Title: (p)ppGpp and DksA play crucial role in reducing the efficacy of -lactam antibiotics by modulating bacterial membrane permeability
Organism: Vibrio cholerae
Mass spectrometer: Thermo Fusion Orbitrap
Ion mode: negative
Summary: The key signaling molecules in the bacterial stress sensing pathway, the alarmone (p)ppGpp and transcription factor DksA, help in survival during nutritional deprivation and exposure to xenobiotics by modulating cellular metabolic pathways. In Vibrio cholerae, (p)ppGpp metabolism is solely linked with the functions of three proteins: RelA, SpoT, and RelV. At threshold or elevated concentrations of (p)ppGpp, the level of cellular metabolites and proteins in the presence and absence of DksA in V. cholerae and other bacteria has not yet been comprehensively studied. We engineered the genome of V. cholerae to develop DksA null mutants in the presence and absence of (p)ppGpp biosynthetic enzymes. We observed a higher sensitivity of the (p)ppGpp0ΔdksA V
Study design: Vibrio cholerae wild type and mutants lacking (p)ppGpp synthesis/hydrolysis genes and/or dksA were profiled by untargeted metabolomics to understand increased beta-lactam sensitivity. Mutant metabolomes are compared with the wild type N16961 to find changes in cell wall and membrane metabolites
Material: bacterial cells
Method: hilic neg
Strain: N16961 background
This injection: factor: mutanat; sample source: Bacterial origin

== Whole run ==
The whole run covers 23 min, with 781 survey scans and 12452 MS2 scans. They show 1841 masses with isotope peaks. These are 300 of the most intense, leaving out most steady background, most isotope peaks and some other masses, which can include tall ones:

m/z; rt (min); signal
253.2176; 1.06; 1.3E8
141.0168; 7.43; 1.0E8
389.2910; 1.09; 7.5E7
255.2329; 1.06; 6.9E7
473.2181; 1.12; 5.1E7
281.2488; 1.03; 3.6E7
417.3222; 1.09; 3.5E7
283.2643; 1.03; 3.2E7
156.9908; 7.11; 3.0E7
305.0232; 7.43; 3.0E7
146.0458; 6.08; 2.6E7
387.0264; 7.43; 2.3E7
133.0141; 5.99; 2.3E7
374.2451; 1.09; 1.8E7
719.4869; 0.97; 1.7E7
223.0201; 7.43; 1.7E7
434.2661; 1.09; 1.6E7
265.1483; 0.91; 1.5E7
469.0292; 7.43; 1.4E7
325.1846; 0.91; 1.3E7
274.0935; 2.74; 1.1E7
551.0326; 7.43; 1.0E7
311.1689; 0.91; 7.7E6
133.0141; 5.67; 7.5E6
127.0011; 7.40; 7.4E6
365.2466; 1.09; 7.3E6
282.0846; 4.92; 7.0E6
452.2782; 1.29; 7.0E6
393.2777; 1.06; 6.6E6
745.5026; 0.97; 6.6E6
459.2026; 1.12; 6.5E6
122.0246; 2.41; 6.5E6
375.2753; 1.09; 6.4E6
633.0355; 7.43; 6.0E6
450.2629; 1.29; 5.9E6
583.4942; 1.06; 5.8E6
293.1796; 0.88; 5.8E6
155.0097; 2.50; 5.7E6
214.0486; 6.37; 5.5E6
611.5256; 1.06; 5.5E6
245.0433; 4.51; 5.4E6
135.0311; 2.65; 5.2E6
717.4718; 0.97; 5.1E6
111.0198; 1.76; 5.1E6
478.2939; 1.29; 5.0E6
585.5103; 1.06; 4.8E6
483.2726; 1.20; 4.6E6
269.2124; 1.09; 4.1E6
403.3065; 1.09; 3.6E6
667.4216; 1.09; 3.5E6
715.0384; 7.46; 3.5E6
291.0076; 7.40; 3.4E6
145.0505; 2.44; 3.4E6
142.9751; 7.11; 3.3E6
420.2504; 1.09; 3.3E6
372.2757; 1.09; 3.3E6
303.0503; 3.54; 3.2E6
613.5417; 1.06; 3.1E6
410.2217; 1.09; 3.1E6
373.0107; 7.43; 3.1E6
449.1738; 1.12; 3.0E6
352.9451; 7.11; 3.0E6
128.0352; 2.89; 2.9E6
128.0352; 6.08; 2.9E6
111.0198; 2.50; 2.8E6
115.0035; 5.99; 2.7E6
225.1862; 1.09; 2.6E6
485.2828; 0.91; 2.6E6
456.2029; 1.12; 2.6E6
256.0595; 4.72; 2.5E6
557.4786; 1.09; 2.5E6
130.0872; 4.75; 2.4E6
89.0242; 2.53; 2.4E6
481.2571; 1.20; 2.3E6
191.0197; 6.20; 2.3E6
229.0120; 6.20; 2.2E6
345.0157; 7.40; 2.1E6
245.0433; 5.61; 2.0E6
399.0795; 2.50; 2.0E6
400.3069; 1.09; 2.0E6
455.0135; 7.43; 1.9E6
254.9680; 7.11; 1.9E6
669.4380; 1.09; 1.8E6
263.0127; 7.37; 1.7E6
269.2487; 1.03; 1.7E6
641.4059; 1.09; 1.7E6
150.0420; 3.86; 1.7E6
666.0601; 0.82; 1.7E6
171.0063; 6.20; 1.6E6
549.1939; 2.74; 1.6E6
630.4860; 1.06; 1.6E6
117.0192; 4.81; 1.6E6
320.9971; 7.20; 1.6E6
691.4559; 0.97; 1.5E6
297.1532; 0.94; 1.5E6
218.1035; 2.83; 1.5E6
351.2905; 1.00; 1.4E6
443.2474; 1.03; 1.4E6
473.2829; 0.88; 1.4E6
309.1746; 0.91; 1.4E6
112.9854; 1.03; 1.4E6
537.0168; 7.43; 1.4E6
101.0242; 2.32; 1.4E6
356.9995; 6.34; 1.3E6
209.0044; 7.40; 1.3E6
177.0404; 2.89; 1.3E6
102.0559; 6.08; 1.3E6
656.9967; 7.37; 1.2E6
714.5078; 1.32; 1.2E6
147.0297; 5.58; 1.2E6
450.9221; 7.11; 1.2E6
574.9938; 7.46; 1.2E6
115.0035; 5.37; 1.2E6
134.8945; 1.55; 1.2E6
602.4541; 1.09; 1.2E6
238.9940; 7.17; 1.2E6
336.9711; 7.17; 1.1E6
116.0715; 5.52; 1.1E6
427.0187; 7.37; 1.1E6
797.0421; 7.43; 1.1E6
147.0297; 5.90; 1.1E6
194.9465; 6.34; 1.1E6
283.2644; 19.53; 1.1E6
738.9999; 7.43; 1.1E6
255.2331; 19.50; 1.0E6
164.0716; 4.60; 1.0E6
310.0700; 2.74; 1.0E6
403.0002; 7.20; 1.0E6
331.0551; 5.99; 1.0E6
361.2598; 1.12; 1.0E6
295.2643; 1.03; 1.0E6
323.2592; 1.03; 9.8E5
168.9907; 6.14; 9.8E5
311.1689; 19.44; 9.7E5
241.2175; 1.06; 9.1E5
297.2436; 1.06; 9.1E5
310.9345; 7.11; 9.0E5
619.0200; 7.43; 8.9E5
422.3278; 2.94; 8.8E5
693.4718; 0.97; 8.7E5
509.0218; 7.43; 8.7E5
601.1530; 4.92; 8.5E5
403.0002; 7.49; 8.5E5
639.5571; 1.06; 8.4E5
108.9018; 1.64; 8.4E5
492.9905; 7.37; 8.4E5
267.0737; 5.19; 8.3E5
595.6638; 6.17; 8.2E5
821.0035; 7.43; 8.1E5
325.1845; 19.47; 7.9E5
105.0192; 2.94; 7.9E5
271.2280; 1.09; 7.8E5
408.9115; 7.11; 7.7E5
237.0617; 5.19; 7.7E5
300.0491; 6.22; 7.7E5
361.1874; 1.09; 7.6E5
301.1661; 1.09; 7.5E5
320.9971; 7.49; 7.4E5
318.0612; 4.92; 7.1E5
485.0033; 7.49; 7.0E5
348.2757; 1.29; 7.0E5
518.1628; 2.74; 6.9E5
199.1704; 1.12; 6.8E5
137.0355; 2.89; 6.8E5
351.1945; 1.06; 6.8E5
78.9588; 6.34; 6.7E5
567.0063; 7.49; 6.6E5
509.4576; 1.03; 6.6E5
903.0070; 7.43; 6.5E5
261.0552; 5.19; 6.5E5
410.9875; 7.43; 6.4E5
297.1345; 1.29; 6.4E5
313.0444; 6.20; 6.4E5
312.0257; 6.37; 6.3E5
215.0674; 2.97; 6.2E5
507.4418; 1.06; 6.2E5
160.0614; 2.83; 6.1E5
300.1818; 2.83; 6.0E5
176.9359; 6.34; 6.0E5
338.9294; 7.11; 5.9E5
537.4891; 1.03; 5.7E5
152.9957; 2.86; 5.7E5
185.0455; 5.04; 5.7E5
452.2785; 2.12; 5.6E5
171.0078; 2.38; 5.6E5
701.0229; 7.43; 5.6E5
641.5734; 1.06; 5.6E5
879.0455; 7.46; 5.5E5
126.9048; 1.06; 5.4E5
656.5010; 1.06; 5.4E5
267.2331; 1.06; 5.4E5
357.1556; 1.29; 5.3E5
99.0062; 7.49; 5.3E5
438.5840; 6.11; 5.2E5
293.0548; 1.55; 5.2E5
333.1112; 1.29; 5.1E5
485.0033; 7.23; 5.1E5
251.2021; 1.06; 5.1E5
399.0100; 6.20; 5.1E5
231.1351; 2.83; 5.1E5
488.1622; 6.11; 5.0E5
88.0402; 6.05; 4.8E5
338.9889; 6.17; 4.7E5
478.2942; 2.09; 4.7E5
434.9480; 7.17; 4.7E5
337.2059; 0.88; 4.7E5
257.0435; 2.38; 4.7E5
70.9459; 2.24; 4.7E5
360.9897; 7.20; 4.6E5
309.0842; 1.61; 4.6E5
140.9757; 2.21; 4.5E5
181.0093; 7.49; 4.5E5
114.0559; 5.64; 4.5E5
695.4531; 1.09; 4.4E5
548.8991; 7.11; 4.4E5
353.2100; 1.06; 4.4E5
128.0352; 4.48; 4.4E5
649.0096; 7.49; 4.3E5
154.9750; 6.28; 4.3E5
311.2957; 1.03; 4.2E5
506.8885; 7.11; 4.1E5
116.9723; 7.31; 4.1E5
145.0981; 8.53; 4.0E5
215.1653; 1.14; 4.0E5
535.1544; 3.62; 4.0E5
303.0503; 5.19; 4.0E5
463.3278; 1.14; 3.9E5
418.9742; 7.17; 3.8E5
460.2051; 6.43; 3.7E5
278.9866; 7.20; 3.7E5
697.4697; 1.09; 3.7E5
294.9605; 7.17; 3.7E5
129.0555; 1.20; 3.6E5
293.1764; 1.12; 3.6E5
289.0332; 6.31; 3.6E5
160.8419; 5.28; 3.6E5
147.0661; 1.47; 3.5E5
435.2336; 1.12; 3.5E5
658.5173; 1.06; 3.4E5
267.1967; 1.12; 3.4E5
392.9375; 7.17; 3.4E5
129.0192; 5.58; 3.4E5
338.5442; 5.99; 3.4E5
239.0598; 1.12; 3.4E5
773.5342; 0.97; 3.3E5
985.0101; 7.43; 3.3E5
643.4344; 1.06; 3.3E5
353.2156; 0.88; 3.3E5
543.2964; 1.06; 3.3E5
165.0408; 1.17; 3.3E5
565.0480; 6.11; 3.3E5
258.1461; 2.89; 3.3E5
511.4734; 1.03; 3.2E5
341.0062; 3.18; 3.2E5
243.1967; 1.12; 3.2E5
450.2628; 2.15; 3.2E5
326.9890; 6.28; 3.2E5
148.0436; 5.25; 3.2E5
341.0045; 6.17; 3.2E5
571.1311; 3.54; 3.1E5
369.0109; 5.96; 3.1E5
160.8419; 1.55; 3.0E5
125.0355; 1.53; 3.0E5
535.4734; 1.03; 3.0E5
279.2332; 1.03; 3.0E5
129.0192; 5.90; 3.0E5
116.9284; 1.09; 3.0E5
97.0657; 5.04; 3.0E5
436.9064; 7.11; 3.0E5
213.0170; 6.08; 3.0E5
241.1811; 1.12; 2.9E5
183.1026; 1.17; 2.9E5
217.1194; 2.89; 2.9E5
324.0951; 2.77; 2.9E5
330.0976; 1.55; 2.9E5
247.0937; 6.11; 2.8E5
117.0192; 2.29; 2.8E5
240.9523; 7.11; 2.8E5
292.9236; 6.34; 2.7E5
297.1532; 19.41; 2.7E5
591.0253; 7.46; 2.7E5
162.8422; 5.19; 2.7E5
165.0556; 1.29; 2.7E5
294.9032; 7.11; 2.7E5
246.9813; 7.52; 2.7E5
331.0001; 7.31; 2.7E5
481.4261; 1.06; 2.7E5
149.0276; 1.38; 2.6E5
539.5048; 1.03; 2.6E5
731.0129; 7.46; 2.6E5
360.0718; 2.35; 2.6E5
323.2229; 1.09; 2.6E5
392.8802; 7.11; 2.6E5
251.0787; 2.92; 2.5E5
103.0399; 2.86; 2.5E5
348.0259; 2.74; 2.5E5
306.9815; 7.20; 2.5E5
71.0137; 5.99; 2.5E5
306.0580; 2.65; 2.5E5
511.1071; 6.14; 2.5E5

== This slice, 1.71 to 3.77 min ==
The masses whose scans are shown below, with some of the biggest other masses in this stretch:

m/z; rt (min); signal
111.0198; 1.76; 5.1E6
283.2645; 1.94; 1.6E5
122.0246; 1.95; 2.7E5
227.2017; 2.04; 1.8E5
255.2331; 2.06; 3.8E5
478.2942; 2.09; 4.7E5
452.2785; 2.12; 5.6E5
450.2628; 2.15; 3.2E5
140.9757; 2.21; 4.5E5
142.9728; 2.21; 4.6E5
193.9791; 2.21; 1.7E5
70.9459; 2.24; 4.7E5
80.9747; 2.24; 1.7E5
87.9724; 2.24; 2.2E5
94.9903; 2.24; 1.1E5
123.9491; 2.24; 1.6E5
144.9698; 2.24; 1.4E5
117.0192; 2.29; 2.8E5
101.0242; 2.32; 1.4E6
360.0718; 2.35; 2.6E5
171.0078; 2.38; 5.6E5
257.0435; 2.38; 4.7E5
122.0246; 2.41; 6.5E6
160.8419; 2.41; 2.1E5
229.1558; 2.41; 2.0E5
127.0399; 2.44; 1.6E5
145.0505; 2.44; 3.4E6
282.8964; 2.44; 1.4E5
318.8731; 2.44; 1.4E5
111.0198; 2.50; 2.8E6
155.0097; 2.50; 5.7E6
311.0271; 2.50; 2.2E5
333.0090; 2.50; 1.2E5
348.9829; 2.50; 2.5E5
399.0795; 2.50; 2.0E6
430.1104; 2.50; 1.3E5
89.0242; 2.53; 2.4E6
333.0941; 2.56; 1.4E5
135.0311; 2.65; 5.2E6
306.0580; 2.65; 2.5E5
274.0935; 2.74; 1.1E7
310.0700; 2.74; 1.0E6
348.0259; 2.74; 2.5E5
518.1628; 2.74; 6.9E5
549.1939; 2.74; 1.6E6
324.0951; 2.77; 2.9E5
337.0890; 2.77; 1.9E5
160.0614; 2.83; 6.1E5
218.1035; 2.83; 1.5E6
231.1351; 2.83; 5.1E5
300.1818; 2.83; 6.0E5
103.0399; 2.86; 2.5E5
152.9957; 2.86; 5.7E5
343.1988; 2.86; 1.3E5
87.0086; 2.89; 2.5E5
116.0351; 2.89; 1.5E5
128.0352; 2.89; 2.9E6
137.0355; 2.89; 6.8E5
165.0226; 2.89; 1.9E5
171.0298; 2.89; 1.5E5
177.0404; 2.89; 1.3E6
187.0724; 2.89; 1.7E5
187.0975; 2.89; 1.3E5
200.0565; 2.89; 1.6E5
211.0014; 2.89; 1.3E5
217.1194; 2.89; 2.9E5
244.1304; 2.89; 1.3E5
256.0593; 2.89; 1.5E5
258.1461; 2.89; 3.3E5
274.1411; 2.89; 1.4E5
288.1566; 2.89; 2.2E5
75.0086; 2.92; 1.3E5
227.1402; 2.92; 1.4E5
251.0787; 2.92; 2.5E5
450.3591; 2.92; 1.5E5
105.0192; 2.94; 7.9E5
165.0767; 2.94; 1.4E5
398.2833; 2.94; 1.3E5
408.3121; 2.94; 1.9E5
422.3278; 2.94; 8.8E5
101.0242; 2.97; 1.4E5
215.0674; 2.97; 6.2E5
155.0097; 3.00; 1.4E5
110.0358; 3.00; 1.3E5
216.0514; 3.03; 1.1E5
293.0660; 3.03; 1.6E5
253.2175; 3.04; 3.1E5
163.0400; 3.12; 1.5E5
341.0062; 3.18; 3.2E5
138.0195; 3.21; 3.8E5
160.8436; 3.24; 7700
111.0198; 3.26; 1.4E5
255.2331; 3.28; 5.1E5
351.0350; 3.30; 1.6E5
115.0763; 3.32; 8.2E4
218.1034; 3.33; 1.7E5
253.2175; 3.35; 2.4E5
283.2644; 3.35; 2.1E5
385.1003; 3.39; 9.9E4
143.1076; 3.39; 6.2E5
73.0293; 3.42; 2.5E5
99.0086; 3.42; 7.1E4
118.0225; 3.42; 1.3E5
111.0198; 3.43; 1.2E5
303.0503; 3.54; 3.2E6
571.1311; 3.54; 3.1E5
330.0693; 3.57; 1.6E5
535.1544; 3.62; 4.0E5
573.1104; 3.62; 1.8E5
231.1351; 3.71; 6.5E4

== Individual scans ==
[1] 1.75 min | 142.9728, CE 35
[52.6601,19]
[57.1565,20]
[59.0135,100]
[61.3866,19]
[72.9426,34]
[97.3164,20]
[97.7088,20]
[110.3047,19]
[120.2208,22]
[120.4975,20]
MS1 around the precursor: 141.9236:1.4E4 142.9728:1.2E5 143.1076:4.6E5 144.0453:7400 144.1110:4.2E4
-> Reads as inorganic or metal-containing ion. A better scan would help confirm this. Confidence 0.78. The spectrum may be mixed.

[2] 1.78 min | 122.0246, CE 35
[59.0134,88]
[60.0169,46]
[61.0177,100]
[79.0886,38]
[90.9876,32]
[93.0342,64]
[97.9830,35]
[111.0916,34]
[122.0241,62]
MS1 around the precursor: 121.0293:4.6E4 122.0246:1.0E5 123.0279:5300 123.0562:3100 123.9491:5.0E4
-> Ion formula probably C6H4NO2-. A better scan would help confirm this.

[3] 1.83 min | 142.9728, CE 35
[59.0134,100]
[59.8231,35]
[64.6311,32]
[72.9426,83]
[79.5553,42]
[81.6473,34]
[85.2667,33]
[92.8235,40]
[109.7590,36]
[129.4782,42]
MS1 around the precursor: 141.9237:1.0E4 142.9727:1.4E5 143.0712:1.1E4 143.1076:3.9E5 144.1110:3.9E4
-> Reads as inorganic or metal-containing ion. A better scan would help confirm this. Confidence 0.78. The spectrum may be mixed.

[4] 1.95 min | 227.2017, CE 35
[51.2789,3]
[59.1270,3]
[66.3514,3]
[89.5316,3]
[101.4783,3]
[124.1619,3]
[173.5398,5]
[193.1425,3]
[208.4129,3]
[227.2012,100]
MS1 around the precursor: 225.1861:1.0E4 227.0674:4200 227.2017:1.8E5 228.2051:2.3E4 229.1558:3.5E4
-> Ion formula probably C14H27O2-. A better scan would help confirm this.

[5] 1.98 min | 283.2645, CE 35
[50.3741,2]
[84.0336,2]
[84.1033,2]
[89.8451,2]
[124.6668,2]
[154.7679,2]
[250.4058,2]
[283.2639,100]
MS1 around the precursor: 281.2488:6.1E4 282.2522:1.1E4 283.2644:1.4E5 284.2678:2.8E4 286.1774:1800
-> Ion formula probably C18H35O2-. A better scan would help confirm this.

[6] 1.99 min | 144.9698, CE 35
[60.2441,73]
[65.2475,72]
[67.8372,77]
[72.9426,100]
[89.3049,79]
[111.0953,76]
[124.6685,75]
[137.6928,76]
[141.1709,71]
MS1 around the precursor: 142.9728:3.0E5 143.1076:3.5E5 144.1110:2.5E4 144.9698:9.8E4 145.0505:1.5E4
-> Reads as inorganic or metal-containing ion. A better scan would help confirm this. Confidence 0.78.

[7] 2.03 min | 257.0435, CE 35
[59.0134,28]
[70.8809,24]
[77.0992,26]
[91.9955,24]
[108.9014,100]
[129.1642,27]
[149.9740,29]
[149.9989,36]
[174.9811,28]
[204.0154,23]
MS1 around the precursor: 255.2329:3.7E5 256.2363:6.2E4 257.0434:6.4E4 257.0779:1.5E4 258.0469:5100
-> Reads as inorganic or metal-containing ion. A better scan would help confirm this. Confidence 0.78.

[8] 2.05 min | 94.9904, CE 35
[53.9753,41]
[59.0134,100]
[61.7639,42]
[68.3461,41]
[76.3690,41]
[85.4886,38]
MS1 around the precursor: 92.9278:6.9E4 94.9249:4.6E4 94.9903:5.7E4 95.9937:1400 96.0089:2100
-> The ion is C2H4ClO2-. A better scan would help confirm this. Some main peaks are unassigned, so the spectrum may be mixed.

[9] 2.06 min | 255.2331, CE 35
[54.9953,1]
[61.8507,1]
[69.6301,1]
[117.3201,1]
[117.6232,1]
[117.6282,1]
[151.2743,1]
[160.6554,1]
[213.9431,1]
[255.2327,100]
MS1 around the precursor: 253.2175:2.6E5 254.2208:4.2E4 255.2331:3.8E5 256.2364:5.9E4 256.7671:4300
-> Ion formula probably C16H31O2-. A better scan would help confirm this.

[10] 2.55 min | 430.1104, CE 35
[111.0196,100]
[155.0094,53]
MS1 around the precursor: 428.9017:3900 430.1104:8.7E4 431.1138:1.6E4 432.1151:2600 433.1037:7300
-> Formula candidates: C16H20N3O11- 0.88. Top candidate: [M-H]- of C16H21N3O11. Assuming C16H20N3O11-: peaks explained: 155.0094 C5H3N2O4-, 111.0196 C4H3N2O2-. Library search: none.

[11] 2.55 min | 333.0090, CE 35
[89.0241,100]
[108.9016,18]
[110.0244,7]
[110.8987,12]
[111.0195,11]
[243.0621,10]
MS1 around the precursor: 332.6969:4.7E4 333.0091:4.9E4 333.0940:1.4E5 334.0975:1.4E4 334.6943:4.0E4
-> The ion is C10H6N4NaO8-. This ion alone may not settle the call. The spectrum may be mixed.

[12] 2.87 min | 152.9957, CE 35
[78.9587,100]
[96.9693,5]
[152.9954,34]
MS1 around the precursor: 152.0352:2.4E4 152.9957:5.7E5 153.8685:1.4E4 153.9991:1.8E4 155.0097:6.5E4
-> Reads as inorganic or metal-containing ion. Confidence 0.80.

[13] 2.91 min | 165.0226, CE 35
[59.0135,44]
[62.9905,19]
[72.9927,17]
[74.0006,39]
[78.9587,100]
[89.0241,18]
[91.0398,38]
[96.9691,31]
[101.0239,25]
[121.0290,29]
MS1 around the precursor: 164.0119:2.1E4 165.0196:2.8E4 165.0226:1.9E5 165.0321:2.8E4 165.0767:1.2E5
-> Ion C5H9O4S-, likely [M-H]- of C5H10O4S; structure open. A better scan would help confirm this. Confidence 0.80.
Ranked candidates for C5H10O4S [M-H]-: 0.10 2-hydroxy-4-methylsulfinylbutanoic acid, CS(=O)CCC(O)C(=O)O; 0.90 other
Fragment ions: m/z 101.0239 C4H5O3-; m/z 91.0398 C3H7O3-; m/z 89.0241 C3H5O3-; m/z 72.9927 C2HO3-; m/z 62.9905 CH3OS-; m/z 59.0135 C2H3O2-

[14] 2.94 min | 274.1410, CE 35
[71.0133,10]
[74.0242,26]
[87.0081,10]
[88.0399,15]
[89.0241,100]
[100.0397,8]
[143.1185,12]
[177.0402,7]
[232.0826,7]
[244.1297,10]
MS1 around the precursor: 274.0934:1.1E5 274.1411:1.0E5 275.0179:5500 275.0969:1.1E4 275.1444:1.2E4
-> Ion C11H20N3O5-, likely [M-H]- of C11H21N3O5; structure open. Confidence 0.98.
Fragment ions: m/z 244.1297 C10H18N3O4-; m/z 143.1185 C7H15N2O-; m/z 100.0397 C4H6NO2-; m/z 89.0241 C3H5O3-; m/z 88.0399 C3H6NO2-; m/z 87.0081 C3H3O3-; m/z 74.0242 C2H4NO2-; m/z 71.0133 C3H3O2-

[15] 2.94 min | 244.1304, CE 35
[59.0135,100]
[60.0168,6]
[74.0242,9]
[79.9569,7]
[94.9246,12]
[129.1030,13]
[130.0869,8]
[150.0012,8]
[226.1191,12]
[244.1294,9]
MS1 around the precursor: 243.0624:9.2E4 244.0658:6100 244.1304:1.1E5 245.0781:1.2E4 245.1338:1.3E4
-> The ion is C10H18N3O4-. Confidence 0.99.
Fragment ions: m/z 244.1294 precursor; m/z 226.1191 C10H16N3O3-; m/z 130.0869 C6H12NO2-; m/z 129.1030 C6H13N2O-; m/z 74.0242 C2H4NO2-; m/z 59.0135 C2H3O2-

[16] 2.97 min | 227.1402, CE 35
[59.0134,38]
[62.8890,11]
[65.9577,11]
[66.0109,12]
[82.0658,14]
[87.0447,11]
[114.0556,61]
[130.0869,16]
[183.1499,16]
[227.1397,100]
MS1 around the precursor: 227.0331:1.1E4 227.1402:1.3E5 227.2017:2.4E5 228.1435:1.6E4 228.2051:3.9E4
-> Ion formula probably C11H19N2O3-. Confidence 0.84. The spectrum may be mixed.
Ranked candidates for C11H20N2O3 [M-H]-: 0.43 H-Ile-Pro-OH, CCC(C)C(N)C(=O)N1CCCC1C(=O)O; 0.18 Leucylproline, CC(C)CC(N)C(=O)N1CCCC1C(=O)O; 0.39 other
Fragment ions: m/z 227.1397 precursor; m/z 183.1499 C10H19N2O-; m/z 130.0869 C6H12NO2-; m/z 114.0556 C5H8NO2-; m/z 87.0447 C4H7O2-; m/z 82.0658 C5H8N-; m/z 66.0109 C4H2O-•; m/z 59.0134 C2H3O2-

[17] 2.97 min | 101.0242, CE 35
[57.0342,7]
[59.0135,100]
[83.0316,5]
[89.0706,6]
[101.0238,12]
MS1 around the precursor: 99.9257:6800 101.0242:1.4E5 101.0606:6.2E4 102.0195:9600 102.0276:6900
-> The ion is C4H5O3-. Confidence 1.00.
Fragment ions: m/z 101.0238 precursor; m/z 59.0135 C2H3O2-; m/z 57.0342 C3H5O-

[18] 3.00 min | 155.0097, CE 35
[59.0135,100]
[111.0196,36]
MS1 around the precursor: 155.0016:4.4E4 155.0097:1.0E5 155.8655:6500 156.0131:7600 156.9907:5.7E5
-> Ion C5H3N2O4-, likely [M-H]- of C5H4N2O4; structure open. Confidence 0.96.
Ranked candidates for C5H4N2O4 [M-H]-: 0.15 Orotic acid, O=C(O)c1cc(O)nc(O)n1; 0.85 other
Fragment ions: m/z 111.0196 C4H3N2O2-; m/z 59.0135 C2H3O2-

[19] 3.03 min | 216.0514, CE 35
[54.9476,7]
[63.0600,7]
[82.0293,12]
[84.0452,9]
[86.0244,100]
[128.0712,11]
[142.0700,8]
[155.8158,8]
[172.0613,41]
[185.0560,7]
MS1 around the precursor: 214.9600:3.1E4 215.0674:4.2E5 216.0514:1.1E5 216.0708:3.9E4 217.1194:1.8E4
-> Ion C8H10NO6-, likely [M-H]- of C8H11NO6; structure open. Confidence 0.96.
Ranked candidates for C8H11NO6 [M-H]-: 0.34 2-(2-oxopropanoylamino)pentanedioic acid, CC(=O)C(=O)NC(CCC(=O)O)C(=O)O; 0.13 O=C(O)CCCNC(=O)C(=O)CC(=O)O (in silico); 0.53 other
Fragment ions: m/z 172.0613 C7H10NO4-; m/z 128.0712 C6H10NO2-; m/z 86.0244 C3H4NO2-; m/z 84.0452 C4H6NO-; m/z 82.0293 C4H4NO-

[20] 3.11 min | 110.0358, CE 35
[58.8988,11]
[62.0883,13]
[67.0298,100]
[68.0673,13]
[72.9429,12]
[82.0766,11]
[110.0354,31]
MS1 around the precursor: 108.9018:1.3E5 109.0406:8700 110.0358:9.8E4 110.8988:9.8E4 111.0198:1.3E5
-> Ion C4H4N3O-, likely [M-H]- of C4H5N3O; structure open. Confidence 0.95.
Ranked candidates for C4H5N3O [M-H]-: 0.13 Cytosine, N=c1ccnc(O)[nH]1; 0.87 other
Fragment ions: m/z 110.0354 precursor; m/z 67.0298 C3H3N2-

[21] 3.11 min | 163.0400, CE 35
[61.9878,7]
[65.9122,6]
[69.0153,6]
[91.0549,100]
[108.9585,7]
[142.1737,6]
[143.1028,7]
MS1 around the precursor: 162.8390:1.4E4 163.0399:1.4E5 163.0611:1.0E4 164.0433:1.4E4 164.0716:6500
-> Ion C9H7O3-, likely [M-H]- of C9H8O3; structure open. Confidence 0.96.
Ranked candidates for C9H8O3 [M-H]-: 0.45 Phenylpyruvic acid, O=C(O)C(=O)Cc1ccccc1; 0.07 4-oxatricyclo[5.2.1.02,6]dec-1-ene-3,5-dione, O=C1OC(=O)C2C1=C1CCC2C1; 0.48 other
Fragment ions: m/z 91.0549 C7H7-

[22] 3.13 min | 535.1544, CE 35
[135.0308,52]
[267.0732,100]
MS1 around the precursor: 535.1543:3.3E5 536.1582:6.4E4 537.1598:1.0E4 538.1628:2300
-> The ion is C20H23N8O10-. Confidence 0.99.
Fragment ions: m/z 135.0308 C5H3N4O-

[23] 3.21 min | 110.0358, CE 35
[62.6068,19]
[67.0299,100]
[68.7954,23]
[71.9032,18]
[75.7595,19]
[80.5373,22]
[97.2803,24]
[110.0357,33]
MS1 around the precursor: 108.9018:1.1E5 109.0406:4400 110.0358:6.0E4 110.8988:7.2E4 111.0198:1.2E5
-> The ion is C4H4N3O-. A better scan would help confirm this.

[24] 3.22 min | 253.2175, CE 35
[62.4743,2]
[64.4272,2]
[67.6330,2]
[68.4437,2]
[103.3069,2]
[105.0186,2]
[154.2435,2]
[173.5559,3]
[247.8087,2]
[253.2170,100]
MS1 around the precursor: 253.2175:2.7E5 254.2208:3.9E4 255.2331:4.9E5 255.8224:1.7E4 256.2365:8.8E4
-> Ion formula probably C16H29O2-. A better scan would help confirm this.

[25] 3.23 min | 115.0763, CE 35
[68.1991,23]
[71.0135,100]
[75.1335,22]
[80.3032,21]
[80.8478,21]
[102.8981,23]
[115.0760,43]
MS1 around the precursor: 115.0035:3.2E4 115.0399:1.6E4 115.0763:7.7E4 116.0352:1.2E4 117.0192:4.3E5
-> The ion is C6H11O2-. A better scan would help confirm this.

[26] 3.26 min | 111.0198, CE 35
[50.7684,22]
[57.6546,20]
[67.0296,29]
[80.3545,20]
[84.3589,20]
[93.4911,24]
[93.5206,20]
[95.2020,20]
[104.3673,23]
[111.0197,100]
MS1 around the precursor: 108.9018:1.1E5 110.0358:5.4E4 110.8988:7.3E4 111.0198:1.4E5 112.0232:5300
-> Ion formula probably C4H3N2O2-. A better scan would help confirm this. Some main peaks are unassigned, so the spectrum may be mixed.

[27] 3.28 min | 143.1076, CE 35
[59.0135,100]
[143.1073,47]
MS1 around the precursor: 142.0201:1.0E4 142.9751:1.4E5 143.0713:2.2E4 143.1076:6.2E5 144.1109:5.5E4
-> Ion C8H15O2-, likely [M-H]- of C8H16O2; structure open. Confidence 0.88.
Ranked candidates for C8H16O2 [M-H]-: 0.25 Hexyl acetate, CCCCCCOC(C)=O; 0.75 other
Fragment ions: m/z 143.1073 precursor; m/z 59.0135 C2H3O2-

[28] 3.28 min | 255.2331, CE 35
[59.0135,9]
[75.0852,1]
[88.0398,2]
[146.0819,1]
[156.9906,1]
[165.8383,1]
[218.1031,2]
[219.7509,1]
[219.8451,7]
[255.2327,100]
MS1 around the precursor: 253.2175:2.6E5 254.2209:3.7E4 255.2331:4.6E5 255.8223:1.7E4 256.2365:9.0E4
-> Ion C16H31O2-, likely [M-H]- of C16H32O2; structure open.

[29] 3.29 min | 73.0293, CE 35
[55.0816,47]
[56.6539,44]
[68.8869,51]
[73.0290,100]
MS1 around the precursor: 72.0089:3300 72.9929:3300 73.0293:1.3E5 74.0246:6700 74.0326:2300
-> The ion is C3H5O2-. May be an in-source fragment.

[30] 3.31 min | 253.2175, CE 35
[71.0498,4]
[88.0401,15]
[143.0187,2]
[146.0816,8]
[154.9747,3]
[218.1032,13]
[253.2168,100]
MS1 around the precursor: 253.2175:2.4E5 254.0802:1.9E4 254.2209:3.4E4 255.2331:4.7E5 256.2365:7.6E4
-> The ion is C16H29O2-.

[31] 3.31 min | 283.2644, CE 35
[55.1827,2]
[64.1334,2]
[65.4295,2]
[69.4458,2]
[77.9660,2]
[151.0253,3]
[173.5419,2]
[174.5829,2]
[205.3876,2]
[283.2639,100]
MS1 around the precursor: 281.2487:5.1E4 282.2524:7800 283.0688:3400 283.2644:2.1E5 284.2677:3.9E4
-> Ion formula probably C18H35O2-. A better scan would help confirm this.

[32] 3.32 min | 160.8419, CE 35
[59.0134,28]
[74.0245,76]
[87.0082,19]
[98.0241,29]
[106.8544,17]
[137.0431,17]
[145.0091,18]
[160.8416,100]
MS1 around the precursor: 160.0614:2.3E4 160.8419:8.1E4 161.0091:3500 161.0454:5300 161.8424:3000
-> No confident formula. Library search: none.

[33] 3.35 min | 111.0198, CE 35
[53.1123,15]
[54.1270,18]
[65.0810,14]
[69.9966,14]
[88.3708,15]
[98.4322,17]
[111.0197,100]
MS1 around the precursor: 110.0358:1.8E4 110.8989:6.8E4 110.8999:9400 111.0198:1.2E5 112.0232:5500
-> Ion formula probably C4H3N2O2-. A better scan would help confirm this.

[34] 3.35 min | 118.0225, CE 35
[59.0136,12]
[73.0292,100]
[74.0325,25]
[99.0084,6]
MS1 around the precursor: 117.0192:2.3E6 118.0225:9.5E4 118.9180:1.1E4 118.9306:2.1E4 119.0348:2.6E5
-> Likely Succinic acid, O=C(O)CCC(=O)O (C4H6O4, [M-H]-). What was isolated is the M+1 isotope of that ion. Confidence 0.82.

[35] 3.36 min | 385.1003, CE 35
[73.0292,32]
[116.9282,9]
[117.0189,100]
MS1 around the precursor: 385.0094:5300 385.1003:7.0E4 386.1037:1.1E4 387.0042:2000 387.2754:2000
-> Ion formula probably C14H17N4O9-. This ion alone may not settle the call. Confidence 0.73.
Fragment ions: m/z 117.0189 C4H5O4-; m/z 73.0292 C3H5O2-

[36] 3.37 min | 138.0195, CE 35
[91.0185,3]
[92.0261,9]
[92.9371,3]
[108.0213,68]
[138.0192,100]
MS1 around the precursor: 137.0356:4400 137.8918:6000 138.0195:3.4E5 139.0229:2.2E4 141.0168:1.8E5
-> Ion C6H4NO3-, likely [M-H]- of C6H5NO3; structure open.

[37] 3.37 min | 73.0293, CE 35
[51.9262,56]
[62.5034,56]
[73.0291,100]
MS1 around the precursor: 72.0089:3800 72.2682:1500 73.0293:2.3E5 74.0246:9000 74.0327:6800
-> The ion is C3H5O2-. May be an in-source fragment.

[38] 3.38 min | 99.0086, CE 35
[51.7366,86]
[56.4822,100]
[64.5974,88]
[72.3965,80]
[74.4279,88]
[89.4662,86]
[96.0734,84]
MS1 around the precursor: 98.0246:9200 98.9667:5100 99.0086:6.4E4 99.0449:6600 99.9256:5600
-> The ion is C4H3O3-. This ion alone may not settle the call. Some main peaks are unassigned, so the spectrum may be mixed.

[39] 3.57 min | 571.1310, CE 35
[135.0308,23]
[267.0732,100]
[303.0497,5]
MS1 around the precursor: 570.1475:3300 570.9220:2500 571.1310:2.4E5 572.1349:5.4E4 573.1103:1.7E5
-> The ion is C20H24ClN8O10-. This ion alone may not settle the call. Confidence 0.94.
Fragment ions: m/z 135.0308 C5H3N4O-

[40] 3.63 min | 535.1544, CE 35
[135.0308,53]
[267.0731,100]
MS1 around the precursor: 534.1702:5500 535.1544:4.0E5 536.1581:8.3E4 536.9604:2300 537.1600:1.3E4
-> The ion is C20H23N8O10-. Confidence 0.99.
Fragment ions: m/z 135.0308 C5H3N4O-

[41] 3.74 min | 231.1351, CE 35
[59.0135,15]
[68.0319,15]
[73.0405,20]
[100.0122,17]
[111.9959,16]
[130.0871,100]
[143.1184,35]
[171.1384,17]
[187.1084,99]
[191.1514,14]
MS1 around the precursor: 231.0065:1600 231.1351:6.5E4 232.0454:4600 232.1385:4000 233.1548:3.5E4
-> Ion C10H19N2O4-, likely [M-H]- of C10H20N2O4; structure open. Confidence 0.97.
Fragment ions: m/z 187.1084 C8H15N2O3-; m/z 143.1184 C7H15N2O-; m/z 130.0871 C6H12NO2-; m/z 73.0405 C2H5N2O-; m/z 59.0135 C2H3O2-

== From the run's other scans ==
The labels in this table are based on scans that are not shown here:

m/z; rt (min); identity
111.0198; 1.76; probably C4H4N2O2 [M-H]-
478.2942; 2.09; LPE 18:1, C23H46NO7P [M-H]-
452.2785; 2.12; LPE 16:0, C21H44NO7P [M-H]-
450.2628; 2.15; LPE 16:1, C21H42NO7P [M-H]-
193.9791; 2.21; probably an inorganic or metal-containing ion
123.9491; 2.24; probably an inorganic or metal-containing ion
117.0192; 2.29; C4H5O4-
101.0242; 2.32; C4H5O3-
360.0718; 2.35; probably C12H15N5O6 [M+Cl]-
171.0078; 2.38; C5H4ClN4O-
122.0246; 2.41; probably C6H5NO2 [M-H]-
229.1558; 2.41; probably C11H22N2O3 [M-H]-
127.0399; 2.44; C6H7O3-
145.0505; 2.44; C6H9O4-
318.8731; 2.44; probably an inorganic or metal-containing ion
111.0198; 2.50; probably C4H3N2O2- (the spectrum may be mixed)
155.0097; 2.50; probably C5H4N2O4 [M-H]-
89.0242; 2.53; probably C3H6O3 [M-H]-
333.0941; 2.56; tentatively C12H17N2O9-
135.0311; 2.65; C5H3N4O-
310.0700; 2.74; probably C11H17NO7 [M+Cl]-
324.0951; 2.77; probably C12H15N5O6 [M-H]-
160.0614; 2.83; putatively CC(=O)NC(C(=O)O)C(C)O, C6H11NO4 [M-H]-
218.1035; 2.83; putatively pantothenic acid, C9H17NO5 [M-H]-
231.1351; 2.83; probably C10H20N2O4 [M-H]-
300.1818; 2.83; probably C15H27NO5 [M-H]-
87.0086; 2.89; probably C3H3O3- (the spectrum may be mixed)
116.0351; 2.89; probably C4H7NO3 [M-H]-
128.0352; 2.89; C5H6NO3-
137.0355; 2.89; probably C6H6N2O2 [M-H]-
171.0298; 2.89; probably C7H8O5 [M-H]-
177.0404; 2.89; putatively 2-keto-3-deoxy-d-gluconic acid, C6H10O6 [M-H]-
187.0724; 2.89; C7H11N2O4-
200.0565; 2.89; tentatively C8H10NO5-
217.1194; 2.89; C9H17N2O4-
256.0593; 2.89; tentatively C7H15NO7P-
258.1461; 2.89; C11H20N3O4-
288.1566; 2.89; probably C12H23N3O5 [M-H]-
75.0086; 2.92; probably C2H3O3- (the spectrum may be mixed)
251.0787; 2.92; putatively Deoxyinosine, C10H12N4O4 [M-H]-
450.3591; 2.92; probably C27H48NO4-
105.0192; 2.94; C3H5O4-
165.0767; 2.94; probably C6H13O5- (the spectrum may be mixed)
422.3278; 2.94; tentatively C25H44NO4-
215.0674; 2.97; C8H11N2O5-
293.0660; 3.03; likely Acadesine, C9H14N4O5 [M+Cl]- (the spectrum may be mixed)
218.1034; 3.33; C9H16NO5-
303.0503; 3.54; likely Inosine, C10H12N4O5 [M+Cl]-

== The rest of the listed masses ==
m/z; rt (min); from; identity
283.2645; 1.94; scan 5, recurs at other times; tentatively C18H35O2- (perhaps background, or a peak's tail)
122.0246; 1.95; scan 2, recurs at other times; tentatively C6H4NO2- (perhaps background, or a peak's tail)
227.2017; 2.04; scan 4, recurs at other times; tentatively C14H27O2- (perhaps background, or a peak's tail)
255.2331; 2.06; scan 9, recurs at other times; tentatively C16H31O2- (perhaps background, or a peak's tail)
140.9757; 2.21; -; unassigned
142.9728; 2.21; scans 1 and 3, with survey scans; probably an isotope peak of 140.9757
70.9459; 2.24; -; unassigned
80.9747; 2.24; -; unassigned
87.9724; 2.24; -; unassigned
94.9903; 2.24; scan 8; probably C2H4ClO2- (the spectrum may be mixed)
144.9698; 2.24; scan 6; probably an inorganic or metal-containing ion
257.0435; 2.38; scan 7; probably an inorganic or metal-containing ion
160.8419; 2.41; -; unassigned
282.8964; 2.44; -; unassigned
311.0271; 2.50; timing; probably [2M-H]- of the molecule that gives 155.0097 (C5H4N2O4)
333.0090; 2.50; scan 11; probably C10H6N4NaO8- (the spectrum may be mixed)
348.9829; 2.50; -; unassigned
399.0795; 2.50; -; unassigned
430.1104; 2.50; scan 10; unassigned
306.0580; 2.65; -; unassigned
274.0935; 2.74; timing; probably [M-H]- of the molecule that gives 310.0700 (C11H17NO7)
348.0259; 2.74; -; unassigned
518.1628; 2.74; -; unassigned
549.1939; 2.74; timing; probably [2M-H]- of the molecule that gives 310.0700 (C11H17NO7)
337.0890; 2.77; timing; probably [M+NO3]- of the molecule that gives 310.0700 (C11H17NO7)
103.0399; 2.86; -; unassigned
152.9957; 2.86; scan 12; probably an inorganic or metal-containing ion
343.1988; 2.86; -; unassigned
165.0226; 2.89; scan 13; probably C5H10O4S [M-H]-
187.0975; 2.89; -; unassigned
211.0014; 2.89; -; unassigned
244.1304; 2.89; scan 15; C10H18N3O4-
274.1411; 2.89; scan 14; probably C11H21N3O5 [M-H]-
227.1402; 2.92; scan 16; tentatively C11H19N2O3- (the spectrum may be mixed)
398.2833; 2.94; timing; probably [M+Cl]- of the molecule that gives 422.3278 (tentatively C23H41NO2)
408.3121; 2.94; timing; probably [M+HCOO]- of the molecule that gives 422.3278 (tentatively C23H41NO2)
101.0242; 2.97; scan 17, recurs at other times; C4H5O3- (perhaps background, or a peak's tail)
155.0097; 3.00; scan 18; probably C5H4N2O4 [M-H]-
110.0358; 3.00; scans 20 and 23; probably C4H5N3O [M-H]-
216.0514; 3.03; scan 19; probably C8H11NO6 [M-H]-
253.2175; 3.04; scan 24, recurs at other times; tentatively C16H29O2- (perhaps background, or a peak's tail)
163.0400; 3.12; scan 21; probably C9H8O3 [M-H]-
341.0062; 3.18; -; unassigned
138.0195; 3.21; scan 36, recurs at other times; probably C6H5NO3 [M-H]- (perhaps background, or a peak's tail)
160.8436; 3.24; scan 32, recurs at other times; unassigned (perhaps background, or a peak's tail)
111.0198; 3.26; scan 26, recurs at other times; tentatively C4H3N2O2- (the spectrum may be mixed) (perhaps background, or a peak's tail)
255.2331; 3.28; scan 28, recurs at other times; probably C16H32O2 [M-H]- (perhaps background, or a peak's tail)
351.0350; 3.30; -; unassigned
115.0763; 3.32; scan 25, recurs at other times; probably C6H11O2- (perhaps background, or a peak's tail)
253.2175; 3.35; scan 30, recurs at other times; probably C16H29O2- (perhaps background, or a peak's tail)
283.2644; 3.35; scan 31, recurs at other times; tentatively C18H35O2- (perhaps background, or a peak's tail)
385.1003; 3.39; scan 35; tentatively C14H17N4O9-
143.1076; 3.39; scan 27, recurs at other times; probably C8H16O2 [M-H]- (perhaps background, or a peak's tail)
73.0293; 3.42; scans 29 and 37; probably C3H5O2-
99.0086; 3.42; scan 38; probably C4H3O3- (the spectrum may be mixed)
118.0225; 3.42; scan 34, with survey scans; probably an isotope peak of 117.0192
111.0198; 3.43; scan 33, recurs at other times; tentatively C4H3N2O2- (perhaps background, or a peak's tail)
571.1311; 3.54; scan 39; probably C20H24ClN8O10-
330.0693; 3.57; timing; probably [M+NO3]- of the molecule that gives 303.0503 (likely Inosine)
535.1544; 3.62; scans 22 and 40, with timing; probably [2M-H]- of the molecule that gives 303.0503 (likely Inosine)
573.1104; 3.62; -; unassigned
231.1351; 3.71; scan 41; probably C10H20N2O4 [M-H]-

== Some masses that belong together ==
- At 2.50 min, 2 masses probably come from one molecule, C5H4N2O4: 155.0097 [M-H]- and 311.0271 [2M-H]-.
- At 2.74 min, 4 masses probably come from one molecule, C11H17NO7: 310.0700 [M+Cl]-, 274.0935 [M-H]-, 337.0890 [M+NO3]- and 549.1939 [2M-H]-.
- At 2.94 min, 3 masses probably come from one molecule, C23H41NO2: 422.3278 [M+CH3COO]-, 408.3121 [M+HCOO]- and 398.2833 [M+Cl]-.
- At 3.54 min, 3 masses probably come from one molecule, likely Inosine (C10H12N4O5): 303.0503 [M+Cl]-, 330.0693 [M+NO3]- and 535.1544 [2M-H]-.